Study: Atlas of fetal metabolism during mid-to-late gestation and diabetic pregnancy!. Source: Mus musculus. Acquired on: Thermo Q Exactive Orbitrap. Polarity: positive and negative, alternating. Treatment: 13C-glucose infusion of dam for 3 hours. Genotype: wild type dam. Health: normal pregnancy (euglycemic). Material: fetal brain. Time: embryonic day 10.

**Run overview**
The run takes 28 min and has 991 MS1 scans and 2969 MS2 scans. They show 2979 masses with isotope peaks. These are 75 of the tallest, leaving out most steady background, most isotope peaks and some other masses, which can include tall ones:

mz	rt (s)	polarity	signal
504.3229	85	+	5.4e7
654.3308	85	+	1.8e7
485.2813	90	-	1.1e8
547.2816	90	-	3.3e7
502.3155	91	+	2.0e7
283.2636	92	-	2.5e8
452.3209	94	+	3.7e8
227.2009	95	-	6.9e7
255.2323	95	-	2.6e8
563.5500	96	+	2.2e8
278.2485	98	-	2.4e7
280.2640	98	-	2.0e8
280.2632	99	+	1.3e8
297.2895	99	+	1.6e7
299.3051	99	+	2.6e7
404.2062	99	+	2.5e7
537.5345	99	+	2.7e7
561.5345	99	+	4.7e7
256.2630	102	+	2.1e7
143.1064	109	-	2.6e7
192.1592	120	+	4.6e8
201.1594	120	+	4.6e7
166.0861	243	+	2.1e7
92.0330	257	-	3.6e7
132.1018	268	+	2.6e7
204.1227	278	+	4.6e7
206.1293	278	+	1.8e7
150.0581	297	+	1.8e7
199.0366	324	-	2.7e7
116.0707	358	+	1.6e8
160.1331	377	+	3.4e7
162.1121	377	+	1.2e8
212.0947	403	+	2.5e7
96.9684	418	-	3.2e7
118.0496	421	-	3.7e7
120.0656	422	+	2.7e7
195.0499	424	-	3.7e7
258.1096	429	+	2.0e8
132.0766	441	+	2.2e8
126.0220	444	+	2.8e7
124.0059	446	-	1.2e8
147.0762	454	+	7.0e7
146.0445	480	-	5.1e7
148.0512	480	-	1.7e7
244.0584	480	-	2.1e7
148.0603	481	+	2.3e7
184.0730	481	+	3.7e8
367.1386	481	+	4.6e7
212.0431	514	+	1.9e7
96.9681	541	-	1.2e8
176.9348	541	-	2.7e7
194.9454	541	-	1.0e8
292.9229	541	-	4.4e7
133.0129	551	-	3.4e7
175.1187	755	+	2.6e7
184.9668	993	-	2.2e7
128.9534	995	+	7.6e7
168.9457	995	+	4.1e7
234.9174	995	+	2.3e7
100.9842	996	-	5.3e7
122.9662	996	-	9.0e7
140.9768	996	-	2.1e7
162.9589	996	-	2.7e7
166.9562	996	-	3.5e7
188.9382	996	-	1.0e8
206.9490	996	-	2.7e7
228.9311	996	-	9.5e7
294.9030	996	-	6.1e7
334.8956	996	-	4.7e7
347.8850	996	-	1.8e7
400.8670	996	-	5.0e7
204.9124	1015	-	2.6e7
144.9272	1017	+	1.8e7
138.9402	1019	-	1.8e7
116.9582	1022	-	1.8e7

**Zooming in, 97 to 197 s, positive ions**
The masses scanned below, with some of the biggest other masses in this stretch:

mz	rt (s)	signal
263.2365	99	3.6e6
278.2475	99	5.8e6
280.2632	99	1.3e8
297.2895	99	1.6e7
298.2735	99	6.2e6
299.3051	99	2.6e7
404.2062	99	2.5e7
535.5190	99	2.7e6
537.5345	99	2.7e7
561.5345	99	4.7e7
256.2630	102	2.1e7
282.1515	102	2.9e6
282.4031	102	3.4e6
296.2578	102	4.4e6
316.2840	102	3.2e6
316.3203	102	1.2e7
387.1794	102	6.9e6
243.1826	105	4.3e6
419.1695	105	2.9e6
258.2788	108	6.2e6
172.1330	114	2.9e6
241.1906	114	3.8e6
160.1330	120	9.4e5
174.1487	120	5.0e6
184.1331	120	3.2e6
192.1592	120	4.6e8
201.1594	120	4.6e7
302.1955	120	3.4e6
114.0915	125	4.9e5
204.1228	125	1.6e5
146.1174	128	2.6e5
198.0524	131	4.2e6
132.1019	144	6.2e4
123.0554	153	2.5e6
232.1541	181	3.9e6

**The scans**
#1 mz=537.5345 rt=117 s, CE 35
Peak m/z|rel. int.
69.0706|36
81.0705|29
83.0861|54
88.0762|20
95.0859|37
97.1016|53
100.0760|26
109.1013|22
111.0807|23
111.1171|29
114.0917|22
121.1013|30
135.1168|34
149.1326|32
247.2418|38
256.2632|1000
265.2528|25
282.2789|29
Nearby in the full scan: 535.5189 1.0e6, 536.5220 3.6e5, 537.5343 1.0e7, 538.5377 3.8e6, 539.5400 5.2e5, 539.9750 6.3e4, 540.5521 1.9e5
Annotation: Ion formula C34H69N2O2+; adduct and structure open. (p = 0.96).
Annotated peaks: 256.2632 C16H34NO+; 97.1016 C7H13+; 83.0861 C6H11+

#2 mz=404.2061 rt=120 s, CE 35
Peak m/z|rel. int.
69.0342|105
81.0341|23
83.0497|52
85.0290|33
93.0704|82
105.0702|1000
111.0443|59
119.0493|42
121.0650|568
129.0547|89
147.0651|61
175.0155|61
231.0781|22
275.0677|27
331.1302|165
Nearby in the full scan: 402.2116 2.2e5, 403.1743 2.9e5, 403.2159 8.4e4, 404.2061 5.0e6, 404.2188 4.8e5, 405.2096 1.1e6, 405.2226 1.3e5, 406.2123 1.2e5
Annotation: Likely formula C22H26O6 ([M+NH4]+, ion C22H30NO6+). (p = 0.97).
Annotated peaks: 147.0651 C6H11O4+; 129.0547 C6H9O3+; 121.0650 C8H9O+; 119.0493 C8H7O+; 111.0443 C6H7O2+; 105.0702 C8H9+; 93.0704 C7H9+; 83.0497 C5H7O+; 69.0342 C4H5O+
Candidates for C22H26O6 [M+NH4]+, with the chance of each: Cc1ccc(C2OC3COC(c4ccc(C)cc4)OC3C(C(O)CO)O2)cc1: 0.47; Cc1ccc(C2OCC(C(O)C(O)C3COC(c4ccc(C)cc4)O3)O2)cc1: 0.09; Cc1ccccc1C1OC2COC(c3ccccc3C)OC2C(C(O)CO)O1: 0.04; Cc1ccc(C2OCC(C3OC(c4ccc(C)cc4)OC3C(O)CO)O2)cc1: 0.03; not listed: 0.37

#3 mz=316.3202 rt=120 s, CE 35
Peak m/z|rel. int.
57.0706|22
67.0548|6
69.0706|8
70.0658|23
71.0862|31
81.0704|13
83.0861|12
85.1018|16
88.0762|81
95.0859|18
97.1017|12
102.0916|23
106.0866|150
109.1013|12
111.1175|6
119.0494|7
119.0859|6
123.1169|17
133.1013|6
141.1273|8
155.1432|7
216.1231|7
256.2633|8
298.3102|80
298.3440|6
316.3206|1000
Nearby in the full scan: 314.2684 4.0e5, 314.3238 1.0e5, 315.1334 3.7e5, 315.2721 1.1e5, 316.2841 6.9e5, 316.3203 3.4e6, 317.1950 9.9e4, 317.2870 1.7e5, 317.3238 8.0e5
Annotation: Ion formula C19H42NO2+; adduct and structure open. (p = 1.00).
Annotated peaks: 316.3206 C19H42NO2+ precursor; 298.3102 C19H40NO+ (loss of H2O); 256.2633 C16H34NO+ (loss of C3H8O); 155.1432 C10H19O+; 141.1273 C9H17O+; 123.1169 C9H15+; 109.1013 C8H13+; 97.1017 C7H13+; 95.0859 C7H11+; 85.1018 C6H13+; 83.0861 C6H11+; 81.0704 C6H9+; 71.0862 C5H11+; 69.0706 C5H9+; 57.0706 C4H9+

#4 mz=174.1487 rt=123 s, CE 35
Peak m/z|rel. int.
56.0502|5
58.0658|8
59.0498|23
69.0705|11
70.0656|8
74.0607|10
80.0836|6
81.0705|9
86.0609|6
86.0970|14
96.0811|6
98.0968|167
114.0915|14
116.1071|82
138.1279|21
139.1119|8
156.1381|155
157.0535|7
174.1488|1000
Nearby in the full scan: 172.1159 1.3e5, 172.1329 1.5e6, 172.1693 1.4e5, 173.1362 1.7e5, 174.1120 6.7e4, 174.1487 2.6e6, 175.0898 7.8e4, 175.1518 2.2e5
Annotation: Ion formula C9H20NO2+; adduct and structure open. (p = 1.00).
Annotated peaks: 174.1488 C9H20NO2+ precursor; 156.1381 C9H18NO+ (loss of H2O); 139.1119 C9H15O+ (loss of H2O + NH3); 138.1279 C9H16N+ (loss of 2 H2O); 116.1071 C6H14NO+ (loss of C3H6O); 114.0915 C6H12NO+ (loss of C3H8O); 98.0968 C6H12N+ (loss of C3H8O2); 86.0970 C5H12N+ (loss of C4H8O2); 81.0705 C6H9+; 74.0607 C3H8NO+; 70.0656 C4H8N+; 69.0705 C5H9+; 59.0498 C3H7O+; 58.0658 C3H8N+

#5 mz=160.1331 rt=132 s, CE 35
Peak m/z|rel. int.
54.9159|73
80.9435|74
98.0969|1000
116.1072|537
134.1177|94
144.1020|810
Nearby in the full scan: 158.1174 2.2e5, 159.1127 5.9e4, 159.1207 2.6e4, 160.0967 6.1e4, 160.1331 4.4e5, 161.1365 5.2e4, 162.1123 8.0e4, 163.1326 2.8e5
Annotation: Ion formula C8H18NO2+; adduct and structure open. (p = 1.00).
Annotated peaks: 144.1020 C7H14NO2+ (loss of CH4); 134.1177 C6H16NO2+ (loss of C2H2); 116.1072 C6H14NO+ (loss of C2H4O); 98.0969 C6H12N+ (loss of C2H6O2)

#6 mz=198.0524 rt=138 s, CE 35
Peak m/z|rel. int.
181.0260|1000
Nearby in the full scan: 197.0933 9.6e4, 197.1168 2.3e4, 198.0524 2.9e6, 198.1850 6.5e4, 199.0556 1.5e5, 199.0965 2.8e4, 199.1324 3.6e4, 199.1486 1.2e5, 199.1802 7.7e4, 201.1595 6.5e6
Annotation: Ion formula C5H13NO5P+; adduct and structure open. (p = 0.98).
Annotated peaks: 181.0260 C5H10O5P+ (loss of NH3)
Candidates for C5H9O5P [M+NH4]+, with the chance of each: O=P12OCC(CO)(CO1)CO2: 0.27; not listed: 0.73

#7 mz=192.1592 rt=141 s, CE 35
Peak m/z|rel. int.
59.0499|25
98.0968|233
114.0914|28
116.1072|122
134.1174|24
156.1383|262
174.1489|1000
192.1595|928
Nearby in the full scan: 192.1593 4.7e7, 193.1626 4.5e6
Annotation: [M+H]+ of Triisopropanolamine (C9H21NO3); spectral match. CC(O)CN(CC(C)O)CC(C)O.
Annotated peaks: 192.1595 C9H22NO3+ precursor; 174.1489 C9H20NO2+ (loss of H2O); 156.1383 C9H18NO+ (loss of 2 H2O); 116.1072 C6H14NO+ (loss of C3H8O2); 114.0914 C6H12NO+; 98.0968 C6H12N+; 59.0499 C3H7O+

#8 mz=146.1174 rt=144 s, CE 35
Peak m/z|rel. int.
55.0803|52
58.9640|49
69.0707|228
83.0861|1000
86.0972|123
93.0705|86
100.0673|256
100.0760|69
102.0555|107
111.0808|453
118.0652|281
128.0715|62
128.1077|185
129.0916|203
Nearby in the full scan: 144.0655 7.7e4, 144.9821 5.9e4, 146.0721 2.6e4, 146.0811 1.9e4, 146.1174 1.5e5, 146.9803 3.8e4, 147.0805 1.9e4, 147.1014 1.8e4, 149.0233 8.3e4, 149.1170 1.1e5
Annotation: Ion formula C7H16NO2+; adduct and structure open. (p = 1.00).
Annotated peaks: 129.0916 C7H13O2+ (loss of NH3); 128.1077 C7H14NO+ (loss of H2O); 111.0808 C7H11O+ (loss of H2O + NH3); 102.0555 C4H8NO2+ (loss of C3H8); 100.0760 C5H10NO+ (loss of C2H6O); 93.0705 C7H9+ (loss of 2 H2O + NH3); 86.0972 C5H12N+ (loss of C2H4O2); 83.0861 C6H11+ (loss of CH5NO2); 69.0707 C5H9+ (loss of C2H7NO2)

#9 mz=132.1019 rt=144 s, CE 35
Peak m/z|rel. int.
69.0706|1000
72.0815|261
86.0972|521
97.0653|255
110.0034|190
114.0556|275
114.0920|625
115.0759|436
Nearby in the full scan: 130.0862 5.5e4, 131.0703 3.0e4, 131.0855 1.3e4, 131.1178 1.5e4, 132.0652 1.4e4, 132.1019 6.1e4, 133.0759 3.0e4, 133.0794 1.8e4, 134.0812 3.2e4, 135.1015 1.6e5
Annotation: Likely formula C6H13NO2 ([M+H]+, ion C6H14NO2+). (p = 0.81).
Annotated peaks: 115.0759 C6H11O2+ (loss of NH3); 114.0920 C6H12NO+ (loss of H2O); 97.0653 C6H9O+ (loss of H2O + NH3); 86.0972 C5H12N+ (loss of CH2O2); 72.0815 C4H10N+ (loss of C2H4O2); 69.0706 C5H9+ (loss of CH5NO2)
Candidates for C6H13NO2 [M+H]+, with the chance of each: 4-hydroxy-3-methylpentanamide, CC(O)C(C)CC(N)=O: 0.07; 2-hydroxy-3-methylpentanamide, CCC(C)C(O)C(N)=O: 0.06; not listed: 0.87

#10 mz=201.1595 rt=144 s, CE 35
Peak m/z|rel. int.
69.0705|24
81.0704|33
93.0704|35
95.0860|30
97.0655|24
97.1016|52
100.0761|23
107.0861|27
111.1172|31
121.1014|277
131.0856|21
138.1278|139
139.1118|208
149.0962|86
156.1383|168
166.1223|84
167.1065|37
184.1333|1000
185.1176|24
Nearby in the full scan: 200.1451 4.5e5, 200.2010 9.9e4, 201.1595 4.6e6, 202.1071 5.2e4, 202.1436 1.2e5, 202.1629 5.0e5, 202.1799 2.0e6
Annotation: Tentatively decanediamide, NC(=O)CCCCCCCCC(N)=O (C10H20N2O2, [M+H]+). (p = 0.63). Class: Fatty Acyls.
Annotated peaks: 184.1333 C10H18NO2+ (loss of NH3); 166.1223 C10H16NO+ (loss of H2O + NH3); 156.1383 C9H18NO+ (loss of CH3NO); 139.1118 C9H15O+ (loss of CH6N2O); 138.1278 C9H16N+ (loss of CH5NO2); 121.1014 C9H13+; 97.1016 C7H13+
Candidates for C10H20N2O2 [M+H]+, with the chance of each: decanediamide, NC(=O)CCCCCCCCC(N)=O: 0.63; 2-methylnonanediamide, CC(CCCCCCC(N)=O)C(N)=O: 0.03; not listed: 0.34

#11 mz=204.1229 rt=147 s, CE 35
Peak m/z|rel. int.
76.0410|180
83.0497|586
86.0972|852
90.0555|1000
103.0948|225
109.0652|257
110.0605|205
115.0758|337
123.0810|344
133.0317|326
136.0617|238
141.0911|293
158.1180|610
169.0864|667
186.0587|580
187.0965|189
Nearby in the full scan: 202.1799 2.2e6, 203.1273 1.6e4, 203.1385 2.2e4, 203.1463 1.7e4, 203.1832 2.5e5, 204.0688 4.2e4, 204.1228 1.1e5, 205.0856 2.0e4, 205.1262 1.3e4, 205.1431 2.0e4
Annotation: Ion formula probably C9H18NO4+. (p = 0.70).
Annotated peaks: 187.0965 C9H15O4+ (loss of NH3); 169.0864 C9H13O3+ (loss of H2O + NH3); 158.1180 C8H16NO2+ (loss of CH2O2); 141.0911 C8H13O2+ (loss of CH5NO2); 123.0810 C8H11O+; 115.0758 C6H11O2+ (loss of C3H7NO2); 110.0605 C6H8NO+; 109.0652 C7H9O+; 90.0555 C3H8NO2+; 86.0972 C5H12N+; 83.0497 C5H7O+

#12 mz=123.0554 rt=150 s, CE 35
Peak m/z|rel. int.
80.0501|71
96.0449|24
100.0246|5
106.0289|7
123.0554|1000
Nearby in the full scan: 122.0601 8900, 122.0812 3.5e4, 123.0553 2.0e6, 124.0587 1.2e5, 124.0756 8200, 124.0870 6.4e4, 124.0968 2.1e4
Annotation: C6H6N2O, seen as [M+H]+; assigned to Nicotinamide, NC(=O)c1cccnc1. (p = 0.91). Class: Pyridines and derivatives.
Annotated peaks: 123.0554 C6H7N2O+ precursor; 106.0289 C6H4NO+ (loss of NH3); 96.0449 C5H6NO+ (loss of HCN); 80.0501 C5H6N+ (loss of HNCO)
Candidates for C6H6N2O [M+H]+, with the chance of each: Nicotinamide, NC(=O)c1cccnc1: 0.91; not listed: 0.09

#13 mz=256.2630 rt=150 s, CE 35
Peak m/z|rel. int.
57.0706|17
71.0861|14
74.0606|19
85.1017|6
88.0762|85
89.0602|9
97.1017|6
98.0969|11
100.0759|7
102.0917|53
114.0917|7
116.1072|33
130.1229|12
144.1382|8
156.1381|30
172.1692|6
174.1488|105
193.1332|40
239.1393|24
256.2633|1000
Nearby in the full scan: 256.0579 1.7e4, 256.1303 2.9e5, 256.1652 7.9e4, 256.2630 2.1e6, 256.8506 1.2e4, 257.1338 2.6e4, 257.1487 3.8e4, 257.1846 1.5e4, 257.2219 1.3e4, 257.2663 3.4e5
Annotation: This mass peaks at the same time as that of scan 1, whose fragments include this mass, so it may be a piece formed before the scan. Going by this scan only: [M+H]+ of C16H33NO; probably Palmitamide, CCCCCCCCCCCCCCCC(N)=O or a near isomer. (p = 0.88).
Annotated peaks: 256.2633 C16H34NO+ precursor; 172.1692 C10H22NO+ (loss of C6H12); 156.1381 C9H18NO+; 144.1382 C8H18NO+; 130.1229 C7H16NO+; 116.1072 C6H14NO+; 114.0917 C6H12NO+; 102.0917 C5H12NO+; 100.0759 C5H10NO+; 98.0969 C6H12N+; 97.1017 C7H13+; 88.0762 C4H10NO+; 85.1017 C6H13+; 74.0606 C3H8NO+; 71.0861 C5H11+; 57.0706 C4H9+

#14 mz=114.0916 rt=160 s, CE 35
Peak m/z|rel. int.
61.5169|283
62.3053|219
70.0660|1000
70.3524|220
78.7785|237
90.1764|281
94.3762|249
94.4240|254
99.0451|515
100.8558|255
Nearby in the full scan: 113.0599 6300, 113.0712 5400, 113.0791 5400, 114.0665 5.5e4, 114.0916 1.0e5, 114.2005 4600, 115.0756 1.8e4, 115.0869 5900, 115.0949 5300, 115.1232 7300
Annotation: Ion formula probably C6H12NO+. Some main peaks are unassigned, so the spectrum may be mixed.

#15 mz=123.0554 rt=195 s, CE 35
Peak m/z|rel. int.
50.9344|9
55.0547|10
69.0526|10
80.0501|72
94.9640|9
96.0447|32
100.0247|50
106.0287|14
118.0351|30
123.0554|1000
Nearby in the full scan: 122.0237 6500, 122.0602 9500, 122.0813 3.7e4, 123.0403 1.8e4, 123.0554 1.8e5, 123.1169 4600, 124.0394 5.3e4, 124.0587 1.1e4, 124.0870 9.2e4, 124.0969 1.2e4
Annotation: Likely Nicotinamide, NC(=O)c1cccnc1 (C6H6N2O, [M+H]+). (p = 0.89).
Annotated peaks: 123.0554 C6H7N2O+ precursor; 106.0287 C6H4NO+ (loss of NH3); 96.0447 C5H6NO+ (loss of HCN); 80.0501 C5H6N+ (loss of HNCO); 55.0547 C4H7+ (loss of C2N2O)
Candidates for C6H6N2O [M+H]+, with the chance of each: Nicotinamide, NC(=O)c1cccnc1: 0.89; Isonicotinamide, NC(=O)c1ccncc1: 0.04; not listed: 0.07

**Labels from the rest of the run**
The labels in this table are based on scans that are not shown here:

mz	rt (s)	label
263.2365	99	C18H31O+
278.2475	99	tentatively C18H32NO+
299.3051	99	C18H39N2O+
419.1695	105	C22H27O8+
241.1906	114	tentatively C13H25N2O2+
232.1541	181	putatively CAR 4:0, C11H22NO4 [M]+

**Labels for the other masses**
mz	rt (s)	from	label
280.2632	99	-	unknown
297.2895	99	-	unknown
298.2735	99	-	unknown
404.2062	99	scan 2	probably C22H26O6 [M+NH4]+
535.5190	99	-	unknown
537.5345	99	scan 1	C34H69N2O2+
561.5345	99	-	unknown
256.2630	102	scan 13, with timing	likely Palmitamide or an isomer, C16H33NO [M+H]+, usually a lab contaminant, though it may just be an in-source fragment of the molecule that gives 537.5345 (C34H69N2O2+)
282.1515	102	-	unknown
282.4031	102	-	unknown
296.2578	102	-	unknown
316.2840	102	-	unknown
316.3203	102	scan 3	C19H42NO2+
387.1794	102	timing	probably [M+H]+ of the molecule that gives 404.2062 (C22H26O6)
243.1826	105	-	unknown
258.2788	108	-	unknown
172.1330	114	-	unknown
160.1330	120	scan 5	C8H18NO2+
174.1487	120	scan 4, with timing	probably [M+H-H2O]+ of the molecule that gives 192.1592 (putatively Triisopropanolamine), usually a lab contaminant
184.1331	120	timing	probably [M+H-NH3]+ of the molecule that gives 201.1594 (tentatively decanediamide)
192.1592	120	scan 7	putatively Triisopropanolamine, C9H21NO3 [M+H]+, usually a lab contaminant
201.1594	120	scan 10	tentatively decanediamide, C10H20N2O2 [M+H]+
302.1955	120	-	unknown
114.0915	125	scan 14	tentatively C6H12NO+ (the spectrum may be mixed)
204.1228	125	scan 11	tentatively C9H18NO4+
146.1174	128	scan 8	C7H16NO2+
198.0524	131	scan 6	C5H13NO5P+
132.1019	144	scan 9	probably C6H13NO2 [M+H]+
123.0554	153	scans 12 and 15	Nicotinamide, C6H6N2O [M+H]+

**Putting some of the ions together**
- At 99 s, 2 masses probably come from one molecule, C22H26O6: 404.2062 [M+NH4]+ and 387.1794 [M+H]+.
- At 120 s, 2 masses probably come from one molecule, putatively Triisopropanolamine (C9H21NO3), usually a lab contaminant: 192.1592 [M+H]+ and 174.1487 [M+H-H2O]+.
- At 120 s, 2 masses probably come from one molecule, tentatively decanediamide (C10H20N2O2): 201.1594 [M+H]+ and 184.1331 [M+H-NH3]+.